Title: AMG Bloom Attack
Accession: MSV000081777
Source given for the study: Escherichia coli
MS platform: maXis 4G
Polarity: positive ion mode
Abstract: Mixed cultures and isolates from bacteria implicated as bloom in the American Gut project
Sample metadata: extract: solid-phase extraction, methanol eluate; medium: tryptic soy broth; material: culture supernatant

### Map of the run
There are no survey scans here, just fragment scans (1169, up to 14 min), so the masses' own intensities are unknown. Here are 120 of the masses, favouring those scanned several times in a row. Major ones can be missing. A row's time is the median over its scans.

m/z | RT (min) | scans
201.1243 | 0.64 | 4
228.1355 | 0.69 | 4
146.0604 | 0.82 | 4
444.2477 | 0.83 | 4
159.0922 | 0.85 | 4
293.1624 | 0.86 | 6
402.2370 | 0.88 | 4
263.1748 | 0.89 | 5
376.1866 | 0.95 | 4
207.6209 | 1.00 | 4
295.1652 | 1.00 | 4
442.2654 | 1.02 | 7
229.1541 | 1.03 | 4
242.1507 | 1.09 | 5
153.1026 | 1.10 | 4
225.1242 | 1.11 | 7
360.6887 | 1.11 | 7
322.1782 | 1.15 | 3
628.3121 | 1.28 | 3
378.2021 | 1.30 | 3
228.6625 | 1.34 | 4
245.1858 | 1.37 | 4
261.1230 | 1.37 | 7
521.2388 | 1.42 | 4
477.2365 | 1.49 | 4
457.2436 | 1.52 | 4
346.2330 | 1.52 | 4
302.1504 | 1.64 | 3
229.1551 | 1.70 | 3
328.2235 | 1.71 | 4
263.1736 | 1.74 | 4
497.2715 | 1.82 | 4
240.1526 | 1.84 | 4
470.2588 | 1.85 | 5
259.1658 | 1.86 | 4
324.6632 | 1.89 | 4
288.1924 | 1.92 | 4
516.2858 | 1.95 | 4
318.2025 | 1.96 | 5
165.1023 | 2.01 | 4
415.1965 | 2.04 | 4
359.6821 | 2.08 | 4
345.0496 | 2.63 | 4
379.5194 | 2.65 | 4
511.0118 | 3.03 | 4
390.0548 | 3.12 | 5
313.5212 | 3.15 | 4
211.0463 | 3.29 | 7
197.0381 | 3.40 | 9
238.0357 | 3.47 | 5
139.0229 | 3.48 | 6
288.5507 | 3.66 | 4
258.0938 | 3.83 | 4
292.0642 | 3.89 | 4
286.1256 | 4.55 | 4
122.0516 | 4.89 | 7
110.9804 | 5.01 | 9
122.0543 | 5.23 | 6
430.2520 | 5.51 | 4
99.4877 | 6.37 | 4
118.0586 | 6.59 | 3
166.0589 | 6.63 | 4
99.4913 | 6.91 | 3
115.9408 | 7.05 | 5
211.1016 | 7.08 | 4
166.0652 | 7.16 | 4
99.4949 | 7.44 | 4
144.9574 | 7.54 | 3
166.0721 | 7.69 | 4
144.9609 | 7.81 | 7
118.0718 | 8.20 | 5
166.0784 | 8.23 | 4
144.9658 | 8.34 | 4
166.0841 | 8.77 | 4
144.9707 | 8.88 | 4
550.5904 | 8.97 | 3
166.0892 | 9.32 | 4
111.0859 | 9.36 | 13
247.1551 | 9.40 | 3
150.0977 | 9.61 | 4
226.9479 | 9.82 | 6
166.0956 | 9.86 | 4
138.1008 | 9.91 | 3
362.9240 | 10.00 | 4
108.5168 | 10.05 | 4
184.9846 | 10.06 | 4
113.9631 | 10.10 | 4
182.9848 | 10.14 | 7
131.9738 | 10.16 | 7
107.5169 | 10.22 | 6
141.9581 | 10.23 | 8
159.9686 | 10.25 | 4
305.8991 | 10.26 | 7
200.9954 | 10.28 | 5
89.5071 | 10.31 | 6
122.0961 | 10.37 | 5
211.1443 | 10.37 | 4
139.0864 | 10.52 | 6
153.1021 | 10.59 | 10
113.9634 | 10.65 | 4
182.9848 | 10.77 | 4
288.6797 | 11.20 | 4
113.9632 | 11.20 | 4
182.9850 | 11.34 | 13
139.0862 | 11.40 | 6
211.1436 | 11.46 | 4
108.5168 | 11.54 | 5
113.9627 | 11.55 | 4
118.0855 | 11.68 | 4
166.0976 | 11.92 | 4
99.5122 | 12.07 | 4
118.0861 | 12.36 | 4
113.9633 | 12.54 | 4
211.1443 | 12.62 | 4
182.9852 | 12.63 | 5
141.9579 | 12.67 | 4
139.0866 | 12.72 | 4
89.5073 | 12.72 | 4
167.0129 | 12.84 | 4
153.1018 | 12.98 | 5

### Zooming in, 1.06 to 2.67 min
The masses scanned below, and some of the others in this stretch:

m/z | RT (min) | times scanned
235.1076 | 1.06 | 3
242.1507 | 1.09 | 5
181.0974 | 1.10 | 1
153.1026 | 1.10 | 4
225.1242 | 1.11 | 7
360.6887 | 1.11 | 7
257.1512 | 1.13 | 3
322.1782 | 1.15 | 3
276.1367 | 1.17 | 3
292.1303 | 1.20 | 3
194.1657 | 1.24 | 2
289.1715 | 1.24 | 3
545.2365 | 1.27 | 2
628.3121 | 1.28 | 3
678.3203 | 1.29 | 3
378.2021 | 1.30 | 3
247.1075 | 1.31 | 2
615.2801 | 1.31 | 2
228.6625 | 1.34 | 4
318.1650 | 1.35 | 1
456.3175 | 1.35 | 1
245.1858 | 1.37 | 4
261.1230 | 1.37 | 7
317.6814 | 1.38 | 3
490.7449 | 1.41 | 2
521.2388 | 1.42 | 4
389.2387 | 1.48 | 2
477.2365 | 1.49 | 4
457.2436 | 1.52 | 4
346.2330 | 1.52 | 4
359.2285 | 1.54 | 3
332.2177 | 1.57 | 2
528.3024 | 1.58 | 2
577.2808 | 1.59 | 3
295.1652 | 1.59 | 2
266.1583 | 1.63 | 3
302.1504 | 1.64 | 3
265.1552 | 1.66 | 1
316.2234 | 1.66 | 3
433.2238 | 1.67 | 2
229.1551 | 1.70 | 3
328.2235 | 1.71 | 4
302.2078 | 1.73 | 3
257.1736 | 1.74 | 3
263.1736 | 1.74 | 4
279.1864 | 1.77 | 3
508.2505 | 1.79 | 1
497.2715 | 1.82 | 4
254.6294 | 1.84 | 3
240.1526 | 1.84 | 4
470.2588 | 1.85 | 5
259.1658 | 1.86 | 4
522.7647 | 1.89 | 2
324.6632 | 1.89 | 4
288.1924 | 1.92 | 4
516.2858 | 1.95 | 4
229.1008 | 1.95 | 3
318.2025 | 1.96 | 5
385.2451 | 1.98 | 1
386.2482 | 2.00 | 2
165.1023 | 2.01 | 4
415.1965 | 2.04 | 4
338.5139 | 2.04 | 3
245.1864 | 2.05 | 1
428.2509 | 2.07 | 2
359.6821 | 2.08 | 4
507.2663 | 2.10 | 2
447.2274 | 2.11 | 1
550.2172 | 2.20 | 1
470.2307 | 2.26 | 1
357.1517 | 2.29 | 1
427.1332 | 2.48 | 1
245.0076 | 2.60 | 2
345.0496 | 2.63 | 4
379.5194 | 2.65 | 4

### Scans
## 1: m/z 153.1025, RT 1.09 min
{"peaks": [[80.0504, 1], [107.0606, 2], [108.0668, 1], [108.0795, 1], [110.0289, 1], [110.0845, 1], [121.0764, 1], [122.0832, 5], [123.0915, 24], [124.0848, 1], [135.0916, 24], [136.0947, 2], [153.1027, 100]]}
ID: Ion formula C8H13N2O+; adduct and structure open.
Peak formulas, by exact mass:
153.1027 C8H13N2O+ precursor
135.0916 C8H11N2+ (H2O lost)
123.0915 C7H11N2+ (CH2O lost)
121.0764 C7H9N2+ (CH4O lost)
107.0606 C6H7N2+ (C2H6O lost)
80.0504 C5H6N+ (C3H7NO lost)

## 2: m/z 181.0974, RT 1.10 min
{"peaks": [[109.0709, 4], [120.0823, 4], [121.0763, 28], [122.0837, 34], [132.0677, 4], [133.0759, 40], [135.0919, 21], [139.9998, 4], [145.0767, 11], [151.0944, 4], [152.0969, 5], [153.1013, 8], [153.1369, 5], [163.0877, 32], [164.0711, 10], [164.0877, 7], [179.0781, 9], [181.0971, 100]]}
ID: Ion formula C9H13N2O2+; adduct and structure open.
Peak formulas, by exact mass:
181.0971 C9H13N2O2+ precursor
164.0711 C9H10NO2+ (NH3 lost)
163.0877 C9H11N2O+ (H2O lost)
153.1013 C8H13N2O+ (CO lost)
145.0767 C9H9N2+ (2 H2O lost)
135.0919 C8H11N2+ (CH2O2 lost)
133.0759 C8H9N2+ (CH4O2 lost)
121.0763 C7H9N2+ (C2H4O2 lost)

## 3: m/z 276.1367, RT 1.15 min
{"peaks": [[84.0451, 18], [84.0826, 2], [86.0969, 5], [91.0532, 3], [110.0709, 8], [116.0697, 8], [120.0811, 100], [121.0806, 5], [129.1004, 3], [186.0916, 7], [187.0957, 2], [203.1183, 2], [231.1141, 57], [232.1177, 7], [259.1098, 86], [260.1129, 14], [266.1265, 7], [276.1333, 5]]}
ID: Ion formula C14H18N3O3+; adduct and structure open. Class: Carboxylic acids and derivatives.
Peak formulas, by exact mass:
276.1333 C14H18N3O3+ precursor
231.1141 C13H15N2O2+ (CH3NO lost)
186.0916 C12H12NO+ (C2H6N2O2 lost)
120.0811 C8H10N+ (C6H8N2O3 lost)
116.0697 C5H10NO2+ (C9H8N2O lost)
110.0709 C5H8N3+ (C9H10O3 lost)
86.0969 C5H12N+ (C9H6N2O3 lost)
84.0451 C4H6NO+ (C10H12N2O2 lost)

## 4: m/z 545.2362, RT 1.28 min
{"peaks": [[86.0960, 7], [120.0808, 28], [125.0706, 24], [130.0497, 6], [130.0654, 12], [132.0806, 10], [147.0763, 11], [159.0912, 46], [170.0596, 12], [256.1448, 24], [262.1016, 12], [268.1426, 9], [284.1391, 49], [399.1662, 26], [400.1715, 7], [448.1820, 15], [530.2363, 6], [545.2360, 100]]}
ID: Likely formula C25H32N6O8 ([M+H]+, ion C25H33N6O8+). Class: Polypeptides.
Peak formulas, by exact mass:
545.2360 C25H33N6O8+ precursor
448.1820 C20H26N5O7+ (C5H7NO lost)
399.1662 C20H23N4O5+ (C5H10N2O3 lost)
284.1391 C16H18N3O2+
268.1426 C16H18N3O+
262.1016 C9H16N3O6+
256.1448 C15H18N3O+
170.0596 C11H8NO+
159.0912 C10H11N2+
147.0763 C5H11N2O3+
132.0806 C9H10N+
130.0654 C9H8N+
130.0497 C5H8NO3+
125.0706 C6H9N2O+
120.0808 C8H10N+
86.0960 C5H12N+
Candidates for C25H32N6O8 [M+H]+, with the chance of each:
0.21 NC(=O)CCC(NC(=O)C(CC(=O)O)NC(=O)C(Cc1c[nH]c2ccccc12)NC(=O)C1CCCN1)C(=O)O (in silico)
0.79 other

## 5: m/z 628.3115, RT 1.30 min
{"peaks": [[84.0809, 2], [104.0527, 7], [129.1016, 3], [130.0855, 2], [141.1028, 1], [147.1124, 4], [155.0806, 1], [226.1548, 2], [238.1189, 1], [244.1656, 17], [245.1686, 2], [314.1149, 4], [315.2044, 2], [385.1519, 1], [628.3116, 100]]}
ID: Likely formula C27H45N7O8S ([M+H]+, ion C27H46N7O8S+). Class: Polypeptides.
Peak formulas, by exact mass:
628.3116 C27H46N7O8S+ precursor
244.1656 C11H22N3O3+
226.1548 C11H20N3O2+
155.0806 C7H11N2O2+
147.1124 C6H15N2O2+
141.1028 C7H13N2O+
130.0855 C6H12NO2+
129.1016 C6H13N2O+
104.0527 C4H10NS+
84.0809 C5H10N+
Candidates for C27H45N7O8S [M+H]+, with the chance of each:
0.20 CSCCC(NC(=O)C(C)NC(=O)C1CCC(=O)N1)C(=O)NC(C)C(=O)N1CCCC1C(=O)NC(CCCCN)C(=O)O (in silico)
0.80 other

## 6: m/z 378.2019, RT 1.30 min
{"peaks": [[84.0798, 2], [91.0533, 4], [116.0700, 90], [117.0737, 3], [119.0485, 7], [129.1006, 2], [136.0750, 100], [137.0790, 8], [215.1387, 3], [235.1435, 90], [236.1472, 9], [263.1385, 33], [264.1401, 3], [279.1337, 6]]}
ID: Ion formula C19H28N3O5+; adduct and structure open.
Peak formulas, by exact mass:
279.1337 C14H19N2O4+ (C5H9NO lost)
263.1385 C14H19N2O3+ (C5H9NO2 lost)
235.1435 C13H19N2O2+ (C6H9NO3 lost)
136.0750 C8H10NO+
119.0485 C8H7O+
116.0700 C5H10NO2+

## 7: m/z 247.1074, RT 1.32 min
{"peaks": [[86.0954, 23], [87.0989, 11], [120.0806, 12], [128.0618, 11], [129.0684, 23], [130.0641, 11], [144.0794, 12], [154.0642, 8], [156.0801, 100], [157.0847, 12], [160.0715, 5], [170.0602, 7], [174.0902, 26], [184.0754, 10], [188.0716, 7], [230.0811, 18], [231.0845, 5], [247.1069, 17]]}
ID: Ion formula C13H15N2O3+; adduct and structure open.
Peak formulas, by exact mass:
247.1069 C13H15N2O3+ precursor
230.0811 C13H12NO3+ (NH3 lost)
188.0716 C11H10NO2+ (C2H5NO lost)
184.0754 C12H10NO+ (CH5NO2 lost)
174.0902 C11H12NO+ (C2H3NO2 lost)
170.0602 C11H8NO+ (C2H7NO2 lost)
156.0801 C11H10N+ (C2H5NO3 lost)
154.0642 C11H8N+ (C2H7NO3 lost)
144.0794 C10H10N+ (C3H5NO3 lost)
130.0641 C9H8N+ (C4H7NO3 lost)
129.0684 C10H9+ (C3H6N2O3 lost)
120.0806 C8H10N+ (C5H5NO3 lost)

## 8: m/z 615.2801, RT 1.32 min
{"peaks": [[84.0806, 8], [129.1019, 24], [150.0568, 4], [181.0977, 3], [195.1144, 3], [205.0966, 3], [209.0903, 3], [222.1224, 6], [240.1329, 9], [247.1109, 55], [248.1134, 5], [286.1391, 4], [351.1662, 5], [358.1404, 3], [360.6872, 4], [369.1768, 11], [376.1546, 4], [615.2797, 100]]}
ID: Likely formula C26H42N6O9S ([M+H]+, ion C26H43N6O9S+). Class: Polypeptides.
Peak formulas, by exact mass:
615.2797 C26H43N6O9S+ precursor
240.1329 C11H18N3O3+
222.1224 C11H16N3O2+
205.0966 C11H13N2O2+
181.0977 C9H13N2O2+
129.1019 C6H13N2O+
84.0806 C5H10N+
Candidates for C26H42N6O9S [M+H]+, with the chance of each:
0.23 CSCCC(NC(=O)C1CCCN1C(=O)C(CCC(=O)O)NC(=O)C(CCCCN)NC(=O)C1CCC(=O)N1)C(=O)O (in silico)
0.77 other

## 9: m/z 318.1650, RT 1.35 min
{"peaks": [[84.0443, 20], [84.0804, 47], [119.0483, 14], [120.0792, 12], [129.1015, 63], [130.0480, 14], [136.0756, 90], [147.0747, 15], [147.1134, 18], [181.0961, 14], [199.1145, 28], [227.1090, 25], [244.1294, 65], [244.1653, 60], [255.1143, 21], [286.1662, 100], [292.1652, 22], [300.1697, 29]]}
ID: Tentative composition C13H24N3O6+. This spectrum alone may not be enough to confirm it.
Peak formulas, by exact mass:
244.1653 C11H22N3O3+ (C2H2O3 lost)
244.1294 C10H18N3O4+ (C3H6O2 lost)
181.0961 C9H13N2O2+ (C4H11NO4 lost)
147.1134 C6H15N2O2+ (C7H9NO4 lost)
147.0747 C5H11N2O3+ (C8H13NO3 lost)
136.0756 C8H10NO+ (C5H14N2O5 lost)
130.0480 C5H8NO3+ (C8H16N2O3 lost)
129.1015 C6H13N2O+ (C7H11NO5 lost)
120.0792 C8H10N+ (C5H14N2O6 lost)
119.0483 C8H7O+
84.0804 C5H10N+
84.0443 C4H6NO+

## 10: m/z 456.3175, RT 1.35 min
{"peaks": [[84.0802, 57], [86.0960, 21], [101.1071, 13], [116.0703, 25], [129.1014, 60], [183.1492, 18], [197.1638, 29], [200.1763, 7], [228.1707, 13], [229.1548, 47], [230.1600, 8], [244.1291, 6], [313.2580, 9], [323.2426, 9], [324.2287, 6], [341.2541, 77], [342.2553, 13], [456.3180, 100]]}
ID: Likely formula C22H41N5O5 ([M+H]+, ion C22H42N5O5+).
Peak formulas, by exact mass:
456.3180 C22H42N5O5+ precursor
341.2541 C17H33N4O3+ (C5H9NO2 lost)
324.2287 C17H30N3O3+ (C5H12N2O2 lost)
323.2426 C17H31N4O2+ (C5H11NO3 lost)
313.2580 C16H33N4O2+ (C6H9NO3 lost)
244.1291 C10H18N3O4+
229.1548 C11H21N2O3+
228.1707 C11H22N3O2+
200.1763 C10H22N3O+
197.1638 C11H21N2O+
183.1492 C10H19N2O+
129.1014 C6H13N2O+
116.0703 C5H10NO2+
101.1071 C5H13N2+
86.0960 C5H12N+
84.0802 C5H10N+
Candidates for C22H41N5O5 [M+H]+, with the chance of each:
0.09 CC(C)CC(NC(=O)C(NC(=O)C(N)CCCCN)C(C)C)C(=O)N1CCCC1C(=O)O (in silico)
0.03 CCC(C)C(NC(=O)C(NC(=O)C(N)CCCCN)C(C)C)C(=O)N1CCCC1C(=O)O (in silico)
0.88 other

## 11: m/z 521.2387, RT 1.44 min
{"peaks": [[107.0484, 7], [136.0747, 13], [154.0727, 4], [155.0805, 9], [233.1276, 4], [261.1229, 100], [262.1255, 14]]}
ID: Ion formula C28H33N4O6+; adduct and structure open. Class: Carboxylic acids and derivatives.
Peak formulas, by exact mass:
261.1229 C14H17N2O3+
155.0805 C7H11N2O2+
136.0747 C8H10NO+
107.0484 C7H7O+

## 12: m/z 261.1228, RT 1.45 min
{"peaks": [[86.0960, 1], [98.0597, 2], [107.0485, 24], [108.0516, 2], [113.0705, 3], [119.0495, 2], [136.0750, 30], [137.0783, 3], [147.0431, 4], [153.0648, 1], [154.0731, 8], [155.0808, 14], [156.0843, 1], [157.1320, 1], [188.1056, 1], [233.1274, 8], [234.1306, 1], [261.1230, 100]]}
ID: Formula C14H16N2O3, ion [M+H]+. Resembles cyclo(tyrosyl-prolyl) (N12CCCC1C(O)=NC(Cc1ccc(O)cc1)C2=O) but not peak for peak; possibly an isomer. Compound class: Carboxylic acids and derivatives.
Peak formulas, by exact mass:
261.1230 C14H17N2O3+ precursor
233.1274 C13H17N2O2+ (CO lost)
188.1056 C12H14NO+ (C2H3NO2 lost)
155.0808 C7H11N2O2+ (C7H6O lost)
153.0648 C7H9N2O2+ (C7H8O lost)
147.0431 C9H7O2+ (C5H10N2O lost)
136.0750 C8H10NO+ (C6H7NO2 lost)
119.0495 C8H7O+ (C6H10N2O2 lost)
113.0705 C5H9N2O+ (C9H8O2 lost)
107.0485 C7H7O+ (C7H10N2O2 lost)
98.0597 C5H8NO+ (C9H9NO2 lost)

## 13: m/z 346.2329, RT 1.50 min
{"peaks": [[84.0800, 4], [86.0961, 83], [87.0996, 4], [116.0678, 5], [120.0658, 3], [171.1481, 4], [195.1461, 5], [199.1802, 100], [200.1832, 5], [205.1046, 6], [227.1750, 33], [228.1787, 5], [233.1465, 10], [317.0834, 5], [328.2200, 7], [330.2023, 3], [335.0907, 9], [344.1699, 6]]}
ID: Likely formula C16H31N3O5 ([M+H]+, ion C16H32N3O5+). Class: Polypeptides.
Peak formulas, by exact mass:
328.2200 C16H30N3O4+ (H2O lost)
227.1750 C12H23N2O2+ (C4H9NO3 lost)
199.1802 C11H23N2O+ (C5H9NO4 lost)
171.1481 C9H19N2O+ (C7H13NO4 lost)
86.0961 C5H12N+

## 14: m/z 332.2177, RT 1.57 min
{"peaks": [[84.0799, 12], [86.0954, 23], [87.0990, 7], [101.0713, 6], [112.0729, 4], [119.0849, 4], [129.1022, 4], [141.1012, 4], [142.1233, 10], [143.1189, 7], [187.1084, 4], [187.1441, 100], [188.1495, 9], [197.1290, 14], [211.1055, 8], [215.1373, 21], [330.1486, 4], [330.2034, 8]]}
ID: Likely formula C15H29N3O5 ([M+H]+, ion C15H30N3O5+).
Peak formulas, by exact mass:
215.1373 C10H19N2O3+ (C5H11NO2 lost)
197.1290 C10H17N2O2+ (C5H13NO3 lost)
187.1441 C9H19N2O2+ (C6H11NO3 lost)
187.1084 C8H15N2O3+ (C7H15NO2 lost)
143.1189 C7H15N2O+ (C8H15NO4 lost)
142.1233 C8H16NO+ (C7H14N2O4 lost)
129.1022 C6H13N2O+
119.0849 C9H11+
101.0713 C4H9N2O+
86.0954 C5H12N+
84.0799 C5H10N+

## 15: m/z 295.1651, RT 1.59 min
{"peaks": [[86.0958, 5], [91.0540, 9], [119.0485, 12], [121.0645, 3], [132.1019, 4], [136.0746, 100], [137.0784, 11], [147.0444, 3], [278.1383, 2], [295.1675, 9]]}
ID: H-Tyr-Leu-OH, CC(C)CC(NC(=O)C(N)Cc1ccc(O)cc1)C(=O)O or a close isomer (C15H22N2O4, [M+H]+). Class: Carboxylic acids and derivatives.
Peak formulas, by exact mass:
295.1675 C15H23N2O4+ precursor
136.0746 C8H10NO+ (C7H13NO3 lost)
119.0485 C8H7O+ (C7H16N2O3 lost)
91.0540 C7H7+
86.0958 C5H12N+
Candidates for C15H22N2O4 [M+H]+, with the chance of each:
0.41 H-Tyr-Leu-OH, CC(C)CC(NC(=O)C(N)Cc1ccc(O)cc1)C(=O)O
0.09 H-Tyr-Ile-OH, CCC(C)C(NC(=O)C(N)Cc1ccc(O)cc1)C(=O)O
0.50 other

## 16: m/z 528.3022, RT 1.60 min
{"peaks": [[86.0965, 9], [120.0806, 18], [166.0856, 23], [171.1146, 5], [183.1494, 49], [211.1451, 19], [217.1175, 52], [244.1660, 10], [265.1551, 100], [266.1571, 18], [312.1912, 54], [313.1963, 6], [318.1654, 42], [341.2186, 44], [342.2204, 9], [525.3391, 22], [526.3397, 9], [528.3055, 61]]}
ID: Likely formula C24H41N5O8 ([M+H]+, ion C24H42N5O8+). Class: Polypeptides.
Peak formulas, by exact mass:
528.3055 C24H42N5O8+ precursor
318.1654 C13H24N3O6+
312.1912 C15H26N3O4+
265.1551 C14H21N2O3+
244.1660 C11H22N3O3+
217.1175 C9H17N2O4+
211.1451 C11H19N2O2+
183.1494 C10H19N2O+
171.1146 C13H15+
166.0856 C9H12NO2+
120.0806 C8H10N+
86.0965 C5H12N+

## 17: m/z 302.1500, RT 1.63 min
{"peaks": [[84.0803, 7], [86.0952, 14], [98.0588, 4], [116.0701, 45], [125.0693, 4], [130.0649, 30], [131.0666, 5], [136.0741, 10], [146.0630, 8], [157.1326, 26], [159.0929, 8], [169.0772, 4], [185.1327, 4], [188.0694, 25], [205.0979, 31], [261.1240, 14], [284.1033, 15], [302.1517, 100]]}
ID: Ion formula C16H20N3O3+; adduct and structure open. Class: Carboxylic acids and derivatives.
Peak formulas, by exact mass:
302.1517 C16H20N3O3+ precursor
261.1240 C14H17N2O3+ (C2H3N lost)
205.0979 C11H13N2O2+ (C5H7NO lost)
188.0694 C11H10NO2+ (C5H10N2O lost)
185.1327 C14H17+ (C2H3N3O3 lost)
169.0772 C11H9N2+ (C5H11NO3 lost)
159.0929 C10H11N2+ (C6H9NO3 lost)
136.0741 C8H10NO+ (C8H10N2O2 lost)
130.0649 C9H8N+ (C7H12N2O3 lost)
125.0693 C6H9N2O+ (C10H11NO2 lost)
116.0701 C5H10NO2+ (C11H10N2O lost)
98.0588 C5H8NO+
86.0952 C5H12N+
84.0803 C5H10N+

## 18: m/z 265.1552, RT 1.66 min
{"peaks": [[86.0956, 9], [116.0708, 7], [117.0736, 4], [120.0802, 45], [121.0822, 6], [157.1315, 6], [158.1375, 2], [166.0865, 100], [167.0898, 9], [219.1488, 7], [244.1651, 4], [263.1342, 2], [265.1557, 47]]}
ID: Ion formula C14H21N2O3+; adduct and structure open.
Peak formulas, by exact mass:
265.1557 C14H21N2O3+ precursor
219.1488 C13H19N2O+ (CH2O2 lost)
166.0865 C9H12NO2+ (C5H9NO lost)
157.1315 C8H17N2O+ (C6H4O2 lost)
120.0802 C8H10N+ (C6H11NO3 lost)
116.0708 C5H10NO2+ (C9H11NO lost)
86.0956 C5H12N+ (C9H9NO3 lost)

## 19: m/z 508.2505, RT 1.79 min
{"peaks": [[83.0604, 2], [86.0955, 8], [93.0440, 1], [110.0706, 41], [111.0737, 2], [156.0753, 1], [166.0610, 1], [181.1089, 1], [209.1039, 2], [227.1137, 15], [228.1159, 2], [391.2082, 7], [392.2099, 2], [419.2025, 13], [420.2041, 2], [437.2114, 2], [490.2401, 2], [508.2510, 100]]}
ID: Likely formula C22H33N7O7 ([M+H]+, ion C22H34N7O7+). Class: Polypeptides.
Peak formulas, by exact mass:
508.2510 C22H34N7O7+ precursor
490.2401 C22H32N7O6+ (H2O lost)
437.2114 C19H29N6O6+ (C3H5NO lost)
419.2025 C19H27N6O5+ (C3H7NO2 lost)
391.2082 C18H27N6O4+ (C4H7NO3 lost)
209.1039 C9H13N4O2+
110.0706 C5H8N3+
86.0955 C5H12N+
83.0604 C4H7N2+
Candidates for C22H33N7O7 [M+H]+, with the chance of each:
0.21 CCC(C)C(NC(=O)CNC(=O)C1CCC(=O)N1)C(=O)NC(Cc1cnc[nH]1)C(=O)NC(C)C(=O)O (in silico)
0.79 other

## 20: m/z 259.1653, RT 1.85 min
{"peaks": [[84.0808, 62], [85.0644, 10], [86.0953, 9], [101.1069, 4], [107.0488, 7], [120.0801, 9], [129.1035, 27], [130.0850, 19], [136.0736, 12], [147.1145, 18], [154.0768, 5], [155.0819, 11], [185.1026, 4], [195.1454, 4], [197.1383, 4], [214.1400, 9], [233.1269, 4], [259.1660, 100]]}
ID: Likely formula C12H22N2O4 ([M+H]+, ion C12H23N2O4+). Class: Carboxylic acids and derivatives.
Peak formulas, by exact mass:
259.1660 C12H23N2O4+ precursor
155.0819 C7H11N2O2+ (C5H12O2 lost)
130.0850 C6H12NO2+ (C6H11NO2 lost)
129.1035 C6H13N2O+ (C6H10O3 lost)
120.0801 C8H10N+
107.0488 C7H7O+
101.1069 C5H13N2+ (C7H10O4 lost)
86.0953 C5H12N+ (C7H11NO4 lost)
85.0644 C5H9O+ (C7H14N2O3 lost)
84.0808 C5H10N+ (C7H13NO4 lost)

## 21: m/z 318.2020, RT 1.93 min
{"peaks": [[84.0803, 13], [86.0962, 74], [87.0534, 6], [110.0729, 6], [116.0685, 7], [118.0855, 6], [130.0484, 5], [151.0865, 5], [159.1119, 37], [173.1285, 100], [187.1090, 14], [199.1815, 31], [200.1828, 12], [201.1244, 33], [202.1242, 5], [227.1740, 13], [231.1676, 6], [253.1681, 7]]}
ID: Likely formula C14H27N3O5 ([M+H]+, ion C14H28N3O5+). Class: Carboxylic acids and derivatives.
Peak formulas, by exact mass:
231.1676 C11H23N2O3+ (C3H5NO2 lost)
227.1740 C12H23N2O2+ (C2H5NO3 lost)
202.1242 C13H16NO+
201.1244 C9H17N2O3+ (C5H11NO2 lost)
199.1815 C11H23N2O+ (C3H5NO4 lost)
187.1090 C8H15N2O3+ (C6H13NO2 lost)
173.1285 C8H17N2O2+ (C6H11NO3 lost)
159.1119 C7H15N2O2+ (C7H13NO3 lost)
151.0865 C8H11N2O+
130.0484 C5H8NO3+ (C9H20N2O2 lost)
118.0855 C5H12NO2+
86.0962 C5H12N+
84.0803 C5H10N+
Candidates for C14H27N3O5 [M+H]+, with the chance of each:
0.19 Ser-Leu-Val, CC(C)CC(NC(=O)C(N)CO)C(=O)NC(C(=O)O)C(C)C
0.11 Ser-Ile-Val, CCC(C)C(NC(=O)C(N)CO)C(=O)NC(C(=O)O)C(C)C
0.70 other

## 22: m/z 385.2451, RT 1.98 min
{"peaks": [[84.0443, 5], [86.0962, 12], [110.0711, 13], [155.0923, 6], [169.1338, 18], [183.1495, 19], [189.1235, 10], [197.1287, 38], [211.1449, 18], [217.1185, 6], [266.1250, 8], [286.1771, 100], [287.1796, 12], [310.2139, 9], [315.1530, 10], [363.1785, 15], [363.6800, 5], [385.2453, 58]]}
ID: Likely formula C18H32N4O5 ([M+H]+, ion C18H33N4O5+). Class: Polypeptides.
Peak formulas, by exact mass:
385.2453 C18H33N4O5+ precursor
310.2139 C16H28N3O3+ (C2H5NO2 lost)
286.1771 C13H24N3O4+ (C5H9NO lost)
217.1185 C9H17N2O4+ (C9H16N2O lost)
211.1449 C11H19N2O2+ (C7H14N2O3 lost)
197.1287 C10H17N2O2+ (C8H16N2O3 lost)
189.1235 C8H17N2O3+ (C10H16N2O2 lost)
183.1495 C10H19N2O+
169.1338 C9H17N2O+
155.0923 C6H11N4O+
110.0711 C5H8N3+
86.0962 C5H12N+
84.0443 C4H6NO+
Candidates for C18H32N4O5 [M+H]+, with the chance of each:
0.17 CC(C)CC(NC(=O)C1CCCN1C(=O)C(N)C(C)C)C(=O)NCC(=O)O (in silico)
0.05 CCC(C)C(NC(=O)C1CCCN1C(=O)C(N)C(C)C)C(=O)NCC(=O)O (in silico)
0.78 other

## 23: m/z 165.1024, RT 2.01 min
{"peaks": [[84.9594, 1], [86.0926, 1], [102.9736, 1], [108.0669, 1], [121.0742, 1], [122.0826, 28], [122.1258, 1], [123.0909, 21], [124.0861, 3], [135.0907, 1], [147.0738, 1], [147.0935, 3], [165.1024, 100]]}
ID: Likely formula C9H12N2O ([M+H]+, ion C9H13N2O+). Class: Diazines.
Peak formulas, by exact mass:
165.1024 C9H13N2O+ precursor
123.0909 C7H11N2+ (C2H2O lost)
121.0742 C7H9N2+ (C2H4O lost)

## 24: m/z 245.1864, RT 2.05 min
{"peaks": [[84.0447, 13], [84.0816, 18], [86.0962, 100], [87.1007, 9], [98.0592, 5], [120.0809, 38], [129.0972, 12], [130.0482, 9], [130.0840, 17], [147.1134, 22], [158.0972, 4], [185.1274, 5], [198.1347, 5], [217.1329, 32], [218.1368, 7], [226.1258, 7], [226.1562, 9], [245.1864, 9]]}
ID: Likely formula C12H24N2O3 ([M+H]+, ion C12H25N2O3+). Class: Carboxylic acids and derivatives.
Peak formulas, by exact mass:
245.1864 C12H25N2O3+ precursor
185.1274 C9H17N2O2+ (C3H8O lost)
147.1134 C6H15N2O2+ (C6H10O lost)
130.0482 C5H8NO3+ (C7H17N lost)
120.0809 C8H10N+
98.0592 C5H8NO+ (C7H17NO2 lost)
86.0962 C5H12N+ (C7H13NO3 lost)
84.0816 C5H10N+ (C7H15NO3 lost)
84.0447 C4H6NO+ (C8H19NO2 lost)
Candidates for C12H24N2O3 [M+H]+, with the chance of each:
0.07 Leucylleucine, CC(C)CC(N)C(=O)NC(CC(C)C)C(=O)O
0.05 H-Leu-Ile-OH, CCC(C)C(NC(=O)C(N)CC(C)C)C(=O)O
0.88 other

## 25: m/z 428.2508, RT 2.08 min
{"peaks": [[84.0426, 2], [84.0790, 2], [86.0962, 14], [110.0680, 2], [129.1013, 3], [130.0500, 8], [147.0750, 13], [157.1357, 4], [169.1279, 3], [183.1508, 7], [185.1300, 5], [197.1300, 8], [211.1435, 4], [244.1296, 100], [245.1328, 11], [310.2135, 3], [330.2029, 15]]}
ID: Likely formula C19H33N5O6 ([M+H]+, ion C19H34N5O6+).
Peak formulas, by exact mass:
330.2029 C15H28N3O5+ (C4H6N2O lost)
244.1296 C10H18N3O4+ (C9H16N2O2 lost)
211.1435 C11H19N2O2+
147.0750 C5H11N2O3+
130.0500 C5H8NO3+
86.0962 C5H12N+
Candidates for C19H33N5O6 [M+H]+, with the chance of each:
0.08 CCC(C)C(NC(=O)C(C)N)C(=O)N1CCCC1C(=O)NC(CCC(N)=O)C(=O)O (in silico)
0.05 CC(C)CC(NC(=O)C(C)N)C(=O)N1CCCC1C(=O)NC(CCC(N)=O)C(=O)O (in silico)
0.87 other

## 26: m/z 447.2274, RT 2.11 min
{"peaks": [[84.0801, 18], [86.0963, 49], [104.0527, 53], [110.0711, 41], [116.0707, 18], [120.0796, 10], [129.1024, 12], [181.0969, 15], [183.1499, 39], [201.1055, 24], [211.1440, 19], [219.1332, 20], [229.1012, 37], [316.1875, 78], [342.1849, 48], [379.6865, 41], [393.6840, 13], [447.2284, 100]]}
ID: Likely formula C19H34N4O6S ([M+H]+, ion C19H35N4O6S+).
Peak formulas, by exact mass:
447.2284 C19H35N4O6S+ precursor
342.1849 C16H28N3O3S+ (C3H7NO3 lost)
316.1875 C14H26N3O5+ (C5H9NOS lost)
219.1332 C9H19N2O4+
211.1440 C11H19N2O2+
201.1055 C9H17N2OS+
183.1499 C10H19N2O+
181.0969 C9H13N2O2+
129.1024 C6H13N2O+
120.0796 C8H10N+
116.0707 C5H10NO2+
110.0711 C5H8N3+
104.0527 C4H10NS+
86.0963 C5H12N+
84.0801 C5H10N+
Candidates for C19H34N4O6S [M+H]+, with the chance of each:
0.08 CSCCC(N)C(=O)N1CCCC1C(=O)NC(CC(C)C)C(=O)NC(CO)C(=O)O (in silico)
0.07 CCC(C)C(NC(=O)C1CCCN1C(=O)C(N)CCSC)C(=O)NC(CO)C(=O)O (in silico)
0.85 other

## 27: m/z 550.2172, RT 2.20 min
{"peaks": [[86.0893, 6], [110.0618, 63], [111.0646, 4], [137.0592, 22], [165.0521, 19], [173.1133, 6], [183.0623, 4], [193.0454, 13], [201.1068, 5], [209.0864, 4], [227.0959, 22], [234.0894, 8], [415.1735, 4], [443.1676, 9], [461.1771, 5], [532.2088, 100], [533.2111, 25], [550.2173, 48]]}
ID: Formula C28H26F3N7O2 ([M+H]+), rings plus double bonds: 18. No structure assigned.
Peak formulas, by exact mass:
550.2173 C28H27F3N7O2+ precursor
532.2088 C28H25F3N7O+ (H2O lost)
461.1771 C26H23F2N4O2+ (C2H4FN3 lost)
227.0959 C14H12FN2+
209.0864 C11H11F2N2+
110.0618 C3H9FNO2+

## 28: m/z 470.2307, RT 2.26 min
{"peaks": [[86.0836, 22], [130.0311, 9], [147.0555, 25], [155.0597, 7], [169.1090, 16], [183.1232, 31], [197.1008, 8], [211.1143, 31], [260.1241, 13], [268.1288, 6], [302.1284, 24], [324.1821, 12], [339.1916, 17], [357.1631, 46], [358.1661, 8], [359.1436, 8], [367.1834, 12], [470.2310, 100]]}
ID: Formula candidates: C22H36N3O6S+, score 0.18. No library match.

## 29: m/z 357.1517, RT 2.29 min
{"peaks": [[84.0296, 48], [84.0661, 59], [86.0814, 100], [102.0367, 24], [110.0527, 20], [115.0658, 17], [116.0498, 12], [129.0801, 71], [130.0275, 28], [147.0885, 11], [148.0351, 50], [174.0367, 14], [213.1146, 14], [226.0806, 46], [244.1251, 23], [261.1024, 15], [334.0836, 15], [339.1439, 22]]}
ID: Fragments with one fitting formula: 116.0498 C8H6N+. Formula: undetermined. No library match.

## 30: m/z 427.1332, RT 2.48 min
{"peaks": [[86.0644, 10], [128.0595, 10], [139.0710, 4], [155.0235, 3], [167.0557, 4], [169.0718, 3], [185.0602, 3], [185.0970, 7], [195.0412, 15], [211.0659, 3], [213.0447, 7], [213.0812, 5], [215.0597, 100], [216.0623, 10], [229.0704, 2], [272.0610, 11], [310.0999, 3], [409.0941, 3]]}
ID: Formula: undetermined. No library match.

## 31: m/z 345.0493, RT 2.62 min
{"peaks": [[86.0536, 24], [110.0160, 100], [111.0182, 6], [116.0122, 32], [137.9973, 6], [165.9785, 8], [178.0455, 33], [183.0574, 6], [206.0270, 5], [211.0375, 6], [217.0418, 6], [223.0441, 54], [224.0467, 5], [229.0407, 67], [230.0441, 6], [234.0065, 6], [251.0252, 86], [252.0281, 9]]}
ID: Formula candidates: C11H13N4O7S+, score 0.16. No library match.

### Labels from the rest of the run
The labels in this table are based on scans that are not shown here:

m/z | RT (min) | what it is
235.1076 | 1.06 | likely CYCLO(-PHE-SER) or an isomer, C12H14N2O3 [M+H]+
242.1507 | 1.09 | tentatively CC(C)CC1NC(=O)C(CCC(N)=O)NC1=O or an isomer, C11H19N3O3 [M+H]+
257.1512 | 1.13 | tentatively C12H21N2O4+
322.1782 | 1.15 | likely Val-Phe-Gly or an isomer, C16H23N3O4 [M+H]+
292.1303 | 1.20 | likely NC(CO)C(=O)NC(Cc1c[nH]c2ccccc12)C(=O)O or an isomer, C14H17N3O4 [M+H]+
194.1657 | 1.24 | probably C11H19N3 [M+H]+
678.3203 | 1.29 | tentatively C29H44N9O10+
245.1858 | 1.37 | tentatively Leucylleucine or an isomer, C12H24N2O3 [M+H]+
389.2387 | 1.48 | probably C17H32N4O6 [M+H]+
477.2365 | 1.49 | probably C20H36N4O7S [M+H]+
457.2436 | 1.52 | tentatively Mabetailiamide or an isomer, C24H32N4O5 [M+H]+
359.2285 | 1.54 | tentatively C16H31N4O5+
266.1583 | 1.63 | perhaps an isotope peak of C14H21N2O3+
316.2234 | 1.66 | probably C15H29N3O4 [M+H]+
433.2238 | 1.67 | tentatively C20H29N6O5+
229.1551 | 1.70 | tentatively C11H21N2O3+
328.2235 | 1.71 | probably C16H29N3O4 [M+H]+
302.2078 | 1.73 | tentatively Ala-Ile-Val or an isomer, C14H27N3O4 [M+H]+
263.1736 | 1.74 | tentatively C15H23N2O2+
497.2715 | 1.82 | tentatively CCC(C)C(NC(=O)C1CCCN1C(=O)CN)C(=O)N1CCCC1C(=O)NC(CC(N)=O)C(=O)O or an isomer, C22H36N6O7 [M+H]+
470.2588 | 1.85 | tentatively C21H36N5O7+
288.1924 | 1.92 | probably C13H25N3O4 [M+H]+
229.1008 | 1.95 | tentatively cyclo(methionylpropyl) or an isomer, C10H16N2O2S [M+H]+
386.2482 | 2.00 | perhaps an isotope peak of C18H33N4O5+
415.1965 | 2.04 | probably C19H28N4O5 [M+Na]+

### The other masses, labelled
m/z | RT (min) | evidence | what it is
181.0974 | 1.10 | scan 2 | C9H13N2O2+
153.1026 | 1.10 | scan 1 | C8H13N2O+
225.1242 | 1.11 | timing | probably [M+H-NH3]+ of the molecule that gives 242.1507 (tentatively CC(C)CC1NC(=O)C(CCC(N)=O)NC1=O or an isomer)
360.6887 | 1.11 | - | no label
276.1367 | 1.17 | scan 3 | C14H18N3O3+
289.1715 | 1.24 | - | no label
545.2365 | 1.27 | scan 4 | probably C25H32N6O8 [M+H]+
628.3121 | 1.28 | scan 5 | probably C27H45N7O8S [M+H]+
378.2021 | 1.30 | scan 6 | C19H28N3O5+
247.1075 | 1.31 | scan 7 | C13H15N2O3+
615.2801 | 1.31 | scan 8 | probably C26H42N6O9S [M+H]+
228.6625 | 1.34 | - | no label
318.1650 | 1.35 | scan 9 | tentatively C13H24N3O6+
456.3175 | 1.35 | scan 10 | probably C22H41N5O5 [M+H]+
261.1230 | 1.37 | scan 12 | tentatively cyclo(tyrosyl-prolyl) or an isomer, C14H16N2O3 [M+H]+
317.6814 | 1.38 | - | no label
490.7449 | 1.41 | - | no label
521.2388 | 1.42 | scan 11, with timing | probably [2M+H]+ of the molecule that gives 261.1230 (tentatively cyclo(tyrosyl-prolyl) or an isomer)
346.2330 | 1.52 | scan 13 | probably C16H31N3O5 [M+H]+
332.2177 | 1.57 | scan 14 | probably C15H29N3O5 [M+H]+
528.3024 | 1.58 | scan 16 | probably C24H41N5O8 [M+H]+
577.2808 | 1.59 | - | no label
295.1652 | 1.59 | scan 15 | H-Tyr-Leu-OH or an isomer, C15H22N2O4 [M+H]+
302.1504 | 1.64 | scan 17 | C16H20N3O3+
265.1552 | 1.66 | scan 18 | C14H21N2O3+
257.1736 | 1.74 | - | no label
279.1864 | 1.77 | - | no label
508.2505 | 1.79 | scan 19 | probably C22H33N7O7 [M+H]+
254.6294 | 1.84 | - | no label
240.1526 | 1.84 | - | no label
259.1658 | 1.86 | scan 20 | probably C12H22N2O4 [M+H]+
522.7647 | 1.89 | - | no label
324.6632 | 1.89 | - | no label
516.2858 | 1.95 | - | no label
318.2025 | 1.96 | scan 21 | probably C14H27N3O5 [M+H]+
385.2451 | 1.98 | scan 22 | probably C18H32N4O5 [M+H]+
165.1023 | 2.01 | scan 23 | probably C9H12N2O [M+H]+
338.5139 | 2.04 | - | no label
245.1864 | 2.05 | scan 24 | probably C12H24N2O3 [M+H]+
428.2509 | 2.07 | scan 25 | probably C19H33N5O6 [M+H]+
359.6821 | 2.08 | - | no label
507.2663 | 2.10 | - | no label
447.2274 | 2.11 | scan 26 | probably C19H34N4O6S [M+H]+
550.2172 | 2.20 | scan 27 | probably C28H26F3N7O2 [M+H]+
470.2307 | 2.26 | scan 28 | no label
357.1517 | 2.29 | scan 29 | no label
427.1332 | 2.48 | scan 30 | no label
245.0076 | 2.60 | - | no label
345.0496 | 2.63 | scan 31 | no label
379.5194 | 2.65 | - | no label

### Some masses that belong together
- At 1.09 min, 2 masses probably come from one molecule, tentatively CC(C)CC1NC(=O)C(CCC(N)=O)NC1=O or an isomer (C11H19N3O3): 242.1507 [M+H]+ and 225.1242 [M+H-NH3]+.
- At 1.37 min, 2 masses probably come from one molecule, tentatively cyclo(tyrosyl-prolyl) or an isomer (C14H16N2O3): 261.1230 [M+H]+ and 521.2388 [2M+H]+.